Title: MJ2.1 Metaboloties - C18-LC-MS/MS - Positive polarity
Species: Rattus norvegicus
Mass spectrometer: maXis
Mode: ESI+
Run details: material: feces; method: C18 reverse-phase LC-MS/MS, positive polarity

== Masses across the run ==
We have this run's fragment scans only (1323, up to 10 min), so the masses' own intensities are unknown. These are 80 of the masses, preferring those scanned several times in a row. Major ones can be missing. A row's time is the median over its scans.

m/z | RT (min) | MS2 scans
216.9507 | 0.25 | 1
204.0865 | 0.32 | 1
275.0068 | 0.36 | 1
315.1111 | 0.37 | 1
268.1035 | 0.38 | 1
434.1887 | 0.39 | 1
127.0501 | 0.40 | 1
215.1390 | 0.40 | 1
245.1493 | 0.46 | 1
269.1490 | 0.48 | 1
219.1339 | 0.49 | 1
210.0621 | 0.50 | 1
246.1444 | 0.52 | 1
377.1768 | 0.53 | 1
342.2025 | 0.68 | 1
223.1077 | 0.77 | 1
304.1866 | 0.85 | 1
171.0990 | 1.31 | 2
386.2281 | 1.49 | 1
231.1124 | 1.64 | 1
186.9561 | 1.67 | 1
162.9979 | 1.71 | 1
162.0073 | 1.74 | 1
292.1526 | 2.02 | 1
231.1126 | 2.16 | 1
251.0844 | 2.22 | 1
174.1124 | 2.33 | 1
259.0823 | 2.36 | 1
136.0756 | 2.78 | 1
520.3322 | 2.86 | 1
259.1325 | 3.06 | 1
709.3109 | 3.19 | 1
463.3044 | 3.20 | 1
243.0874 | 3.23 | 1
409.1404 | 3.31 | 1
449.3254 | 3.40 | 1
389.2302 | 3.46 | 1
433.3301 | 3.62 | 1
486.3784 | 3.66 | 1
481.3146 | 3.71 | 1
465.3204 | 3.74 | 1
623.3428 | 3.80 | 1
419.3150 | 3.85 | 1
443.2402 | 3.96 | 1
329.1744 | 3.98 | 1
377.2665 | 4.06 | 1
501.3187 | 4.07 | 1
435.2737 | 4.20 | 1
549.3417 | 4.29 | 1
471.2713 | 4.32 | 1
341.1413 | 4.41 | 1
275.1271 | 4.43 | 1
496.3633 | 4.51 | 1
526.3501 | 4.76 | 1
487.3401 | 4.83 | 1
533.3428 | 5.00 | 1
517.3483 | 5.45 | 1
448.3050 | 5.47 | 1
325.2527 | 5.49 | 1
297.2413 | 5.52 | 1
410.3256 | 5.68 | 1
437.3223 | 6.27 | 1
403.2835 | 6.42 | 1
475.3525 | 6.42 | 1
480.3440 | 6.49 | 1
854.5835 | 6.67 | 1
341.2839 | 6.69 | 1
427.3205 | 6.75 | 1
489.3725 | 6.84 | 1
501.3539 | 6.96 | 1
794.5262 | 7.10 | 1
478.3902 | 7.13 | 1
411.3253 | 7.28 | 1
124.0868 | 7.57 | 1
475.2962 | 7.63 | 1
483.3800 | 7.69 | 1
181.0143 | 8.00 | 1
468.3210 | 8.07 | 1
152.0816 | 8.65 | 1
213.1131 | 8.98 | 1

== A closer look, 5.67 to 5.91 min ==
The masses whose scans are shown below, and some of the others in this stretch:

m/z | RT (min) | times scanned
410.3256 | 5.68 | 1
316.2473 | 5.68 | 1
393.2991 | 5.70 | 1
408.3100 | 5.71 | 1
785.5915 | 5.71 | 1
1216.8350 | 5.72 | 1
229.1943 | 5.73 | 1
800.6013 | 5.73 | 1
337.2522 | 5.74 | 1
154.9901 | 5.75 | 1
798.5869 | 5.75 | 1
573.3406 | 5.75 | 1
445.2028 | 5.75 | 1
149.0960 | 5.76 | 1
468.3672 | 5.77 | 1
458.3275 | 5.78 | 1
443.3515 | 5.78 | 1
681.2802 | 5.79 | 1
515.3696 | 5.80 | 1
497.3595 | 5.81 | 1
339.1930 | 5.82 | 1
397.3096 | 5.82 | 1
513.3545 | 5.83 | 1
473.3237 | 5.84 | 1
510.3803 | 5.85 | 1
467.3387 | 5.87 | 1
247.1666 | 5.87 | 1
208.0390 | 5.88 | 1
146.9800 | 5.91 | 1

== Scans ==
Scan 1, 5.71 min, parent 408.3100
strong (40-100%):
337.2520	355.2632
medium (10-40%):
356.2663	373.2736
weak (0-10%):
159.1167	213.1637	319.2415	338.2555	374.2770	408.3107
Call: [M+NH4]+ of C24H38O4; a weak lead is 7alpha-hydroxy-3-oxo-5beta-cholan-24-oate, CC(CCC(=O)O)C1CCC2C3C(O)CC4CC(=O)CCC4(C)C3CCC12C or something close to it. Estimated probability 0.68. Likely class: Steroids and steroid derivatives.

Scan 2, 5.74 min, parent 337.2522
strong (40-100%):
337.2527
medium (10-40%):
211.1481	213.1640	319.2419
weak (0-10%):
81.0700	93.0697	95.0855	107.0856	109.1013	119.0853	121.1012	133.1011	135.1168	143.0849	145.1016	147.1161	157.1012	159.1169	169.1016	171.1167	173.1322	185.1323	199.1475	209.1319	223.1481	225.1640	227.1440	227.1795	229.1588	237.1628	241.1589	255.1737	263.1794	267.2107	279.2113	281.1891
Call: Ion formula C24H33O+; adduct and structure open. Estimated probability 0.99.

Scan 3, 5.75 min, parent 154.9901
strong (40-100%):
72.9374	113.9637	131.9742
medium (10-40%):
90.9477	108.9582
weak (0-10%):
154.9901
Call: Likely inorganic or metal-containing ion. Estimated probability 0.80.

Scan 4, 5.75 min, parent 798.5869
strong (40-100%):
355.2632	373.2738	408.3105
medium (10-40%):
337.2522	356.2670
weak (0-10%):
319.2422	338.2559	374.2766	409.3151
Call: Appears at about the same time as scan 1, and together they fit one molecule, C24H38O4, as [M+NH4]+ there and [2M+NH4]+ here. [2M+NH4]+ of C24H38O4; a weak lead is 7alpha-hydroxy-3-oxo-5beta-cholan-24-oate, CC(CCC(=O)O)C1CCC2C3C(O)CC4CC(=O)CCC4(C)C3CCC12C or something close to it. Estimated probability 0.64. Likely class: Steroids and steroid derivatives. This ion alone may not settle the call.

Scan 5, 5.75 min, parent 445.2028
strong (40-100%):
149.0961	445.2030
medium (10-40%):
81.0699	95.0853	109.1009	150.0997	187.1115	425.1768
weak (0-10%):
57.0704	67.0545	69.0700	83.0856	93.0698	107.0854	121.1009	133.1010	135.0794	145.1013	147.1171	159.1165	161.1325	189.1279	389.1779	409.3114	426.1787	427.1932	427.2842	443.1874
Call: Candidate ion formulas, none certain: C16H33N2O12+, score 0.63. If right, neutral C16H32N2O12, [M+H]+. Precursor loses H2O to 427.1932. Small ions: 149.0961 C10H13O+, 109.1009 C8H13+, 107.0854 C8H11+, 95.0853 C7H11+, 81.0699 C6H9+.

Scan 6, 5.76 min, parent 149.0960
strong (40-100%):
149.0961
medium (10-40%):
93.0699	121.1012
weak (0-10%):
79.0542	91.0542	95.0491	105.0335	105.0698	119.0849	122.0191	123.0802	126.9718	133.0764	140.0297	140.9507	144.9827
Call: Ion formula C10H13O+; adduct and structure open. Estimated probability 1.00.

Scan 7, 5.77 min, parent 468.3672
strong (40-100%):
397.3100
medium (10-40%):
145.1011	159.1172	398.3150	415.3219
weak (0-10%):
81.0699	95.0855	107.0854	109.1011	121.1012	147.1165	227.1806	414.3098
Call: C27H46O5, [M+NH4]+: trihydroxycholestanoic acid or an isomer (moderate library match). CC(CCCC(C)C1CCC2C3C(O)CC4CC(O)CCC4(C)C3CC(O)C12C)C(=O)O. (Lipids and lipid-like molecules > Steroids and steroid derivatives)

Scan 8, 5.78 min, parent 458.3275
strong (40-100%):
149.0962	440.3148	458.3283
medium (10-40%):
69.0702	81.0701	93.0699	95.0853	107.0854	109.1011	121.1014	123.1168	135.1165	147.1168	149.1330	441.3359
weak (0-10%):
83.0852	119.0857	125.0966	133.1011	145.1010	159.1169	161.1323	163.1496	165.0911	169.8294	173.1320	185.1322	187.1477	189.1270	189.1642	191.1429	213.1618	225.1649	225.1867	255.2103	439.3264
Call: Ion formula C28H44NO4+; adduct and structure open. Estimated probability 0.99.

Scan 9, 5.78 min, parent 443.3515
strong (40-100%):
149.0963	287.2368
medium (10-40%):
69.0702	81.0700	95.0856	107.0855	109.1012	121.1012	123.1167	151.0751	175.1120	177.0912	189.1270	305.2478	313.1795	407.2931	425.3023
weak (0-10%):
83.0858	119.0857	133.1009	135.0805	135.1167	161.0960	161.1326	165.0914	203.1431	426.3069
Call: Ion C29H47O3+, likely [M+H]+ of C29H46O3; structure open. Estimated probability 0.72.

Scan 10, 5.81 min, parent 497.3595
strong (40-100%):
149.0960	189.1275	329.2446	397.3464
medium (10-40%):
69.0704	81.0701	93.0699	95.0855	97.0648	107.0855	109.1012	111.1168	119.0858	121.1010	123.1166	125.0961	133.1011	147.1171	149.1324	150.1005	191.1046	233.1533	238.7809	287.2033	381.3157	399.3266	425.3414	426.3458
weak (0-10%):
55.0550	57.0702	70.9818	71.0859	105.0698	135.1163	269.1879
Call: Candidate ion formulas, none certain: C30H50NaO4+, score 0.25. Small ions: 149.0960 C10H13O+, 125.0961 C8H13O+, 109.1012 C8H13+, 95.0855 C7H11+, 93.0699 C7H9+.

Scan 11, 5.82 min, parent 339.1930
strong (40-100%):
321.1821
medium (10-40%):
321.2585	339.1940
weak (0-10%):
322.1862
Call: Ion C20H28NaO3+, likely [M+Na]+ of C20H28O3; structure open. Estimated probability 0.88.
Ranked candidates for C20H28O3 [M+Na]+:
CC(C)(O)c1ccc2c(c1)CCC1C(C)(C(=O)O)CCCC21C 0.45
CC(C)c1ccc2c(c1)C(O)CC1C(C)(C(=O)O)CCCC21C 0.10
none of these 0.45

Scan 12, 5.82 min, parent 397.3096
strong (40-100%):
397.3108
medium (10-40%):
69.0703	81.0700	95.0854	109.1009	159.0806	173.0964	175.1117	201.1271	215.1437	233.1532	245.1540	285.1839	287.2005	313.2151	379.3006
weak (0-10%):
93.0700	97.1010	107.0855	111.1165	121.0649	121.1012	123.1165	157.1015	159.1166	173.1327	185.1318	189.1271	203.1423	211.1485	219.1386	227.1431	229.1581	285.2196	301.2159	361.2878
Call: Ion formula C27H41O2+; adduct and structure open. Estimated probability 0.98. Likely class: Steroids and steroid derivatives.

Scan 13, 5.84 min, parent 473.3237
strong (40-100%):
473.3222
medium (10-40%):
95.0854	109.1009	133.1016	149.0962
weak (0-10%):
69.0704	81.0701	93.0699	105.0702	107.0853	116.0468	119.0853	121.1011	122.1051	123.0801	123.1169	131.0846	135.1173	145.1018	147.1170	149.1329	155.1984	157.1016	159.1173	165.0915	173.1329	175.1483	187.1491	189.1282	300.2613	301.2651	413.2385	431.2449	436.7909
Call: Appears at about the same time as scan 7, and the two masses fit one molecule, C27H46O5, as [M+NH4]+ there and [M+Na]+ here. Tentatively trihydroxycholestanoic acid, CC(CCCC(C)C1CCC2C3C(O)CC4CC(O)CCC4(C)C3CC(O)C12C)C(=O)O (C27H46O5, [M+Na]+). Estimated probability 0.68. Likely class: Steroids and steroid derivatives. This ion alone may not settle the call.

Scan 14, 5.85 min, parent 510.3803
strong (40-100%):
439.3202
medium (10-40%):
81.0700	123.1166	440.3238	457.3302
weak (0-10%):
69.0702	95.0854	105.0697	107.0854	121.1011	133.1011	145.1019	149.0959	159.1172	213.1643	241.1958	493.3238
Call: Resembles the [M+NH4]+ spectrum of trihydroxycholestanoic acid (CC(CCCC(C)C1CCC2C3C(O)CC4CC(O)CCC4(C)C3CC(O)C12C)C(=O)O, m/z 468.3684); the precursor differs by +C2H2O. That gives C29H48O6 ([M+NH4]+). The scaffold is a hypothesis.

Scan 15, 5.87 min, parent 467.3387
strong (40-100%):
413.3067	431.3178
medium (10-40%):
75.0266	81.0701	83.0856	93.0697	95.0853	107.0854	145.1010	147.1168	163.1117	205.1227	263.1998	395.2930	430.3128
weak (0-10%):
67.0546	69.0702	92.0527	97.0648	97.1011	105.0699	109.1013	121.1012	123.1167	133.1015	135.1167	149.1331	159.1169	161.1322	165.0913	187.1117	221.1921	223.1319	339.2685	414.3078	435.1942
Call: Tentative composition C27H48NO3S+. Estimated probability 0.88. Likely class: Steroids and steroid derivatives. What was isolated is the M+1 isotope of that ion.

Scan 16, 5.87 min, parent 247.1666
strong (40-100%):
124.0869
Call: Tentative composition C12H19N6+. This ion alone may not settle the call. Estimated probability 0.61.

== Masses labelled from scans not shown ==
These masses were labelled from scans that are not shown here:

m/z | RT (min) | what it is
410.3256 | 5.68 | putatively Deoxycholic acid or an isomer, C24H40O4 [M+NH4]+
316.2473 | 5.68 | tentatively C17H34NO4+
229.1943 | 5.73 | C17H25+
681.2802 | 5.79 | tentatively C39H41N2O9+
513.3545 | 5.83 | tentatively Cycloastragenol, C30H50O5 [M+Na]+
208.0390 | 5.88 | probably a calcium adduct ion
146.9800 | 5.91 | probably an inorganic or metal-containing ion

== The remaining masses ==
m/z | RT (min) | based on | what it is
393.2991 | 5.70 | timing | probably [M+H]+ of the molecule that gives 410.3256 (putatively Deoxycholic acid or an isomer)
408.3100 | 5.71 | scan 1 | tentatively 7alpha-hydroxy-3-oxo-5beta-cholan-24-oate or an isomer, C24H38O4 [M+NH4]+
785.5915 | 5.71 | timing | probably [2M+H]+ of the molecule that gives 410.3256 (putatively Deoxycholic acid or an isomer)
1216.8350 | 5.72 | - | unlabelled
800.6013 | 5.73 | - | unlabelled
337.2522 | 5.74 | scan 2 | C24H33O+
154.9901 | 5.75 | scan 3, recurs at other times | probably an inorganic or metal-containing ion (perhaps background, or a peak's tail)
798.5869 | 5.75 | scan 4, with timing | probably [2M+NH4]+ of the molecule that gives 408.3100 (tentatively 7alpha-hydroxy-3-oxo-5beta-cholan-24-oate or an isomer)
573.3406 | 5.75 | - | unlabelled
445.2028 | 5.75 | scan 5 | unlabelled
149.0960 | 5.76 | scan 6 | C10H13O+
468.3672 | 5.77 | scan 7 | tentatively trihydroxycholestanoic acid or an isomer, C27H46O5 [M+NH4]+
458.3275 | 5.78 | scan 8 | C28H44NO4+
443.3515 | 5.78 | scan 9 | probably C29H46O3 [M+H]+
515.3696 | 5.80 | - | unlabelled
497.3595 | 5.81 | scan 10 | unlabelled
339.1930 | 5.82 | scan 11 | probably C20H28O3 [M+Na]+
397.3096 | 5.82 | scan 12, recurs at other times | C27H41O2+ (perhaps background, or a peak's tail)
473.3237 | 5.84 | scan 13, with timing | probably [M+Na]+ of the molecule that gives 468.3672 (tentatively trihydroxycholestanoic acid or an isomer)
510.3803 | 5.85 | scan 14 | probably C29H48O6 [M+NH4]+
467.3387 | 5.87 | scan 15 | perhaps an isotope peak of C27H48NO3S+
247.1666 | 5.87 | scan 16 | tentatively C12H19N6+

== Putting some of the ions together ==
- At 5.68 min, 3 masses probably come from one molecule, putatively Deoxycholic acid or an isomer (C24H40O4): 410.3256 [M+NH4]+, 393.2991 [M+H]+ and 785.5915 [2M+H]+.
- At 5.71 min, 2 masses probably come from one molecule, tentatively 7alpha-hydroxy-3-oxo-5beta-cholan-24-oate or an isomer (C24H38O4): 408.3100 [M+NH4]+ and 798.5869 [2M+NH4]+.
- At 5.77 min, 2 masses probably come from one molecule, tentatively trihydroxycholestanoic acid or an isomer (C27H46O5): 468.3672 [M+NH4]+ and 473.3237 [M+Na]+.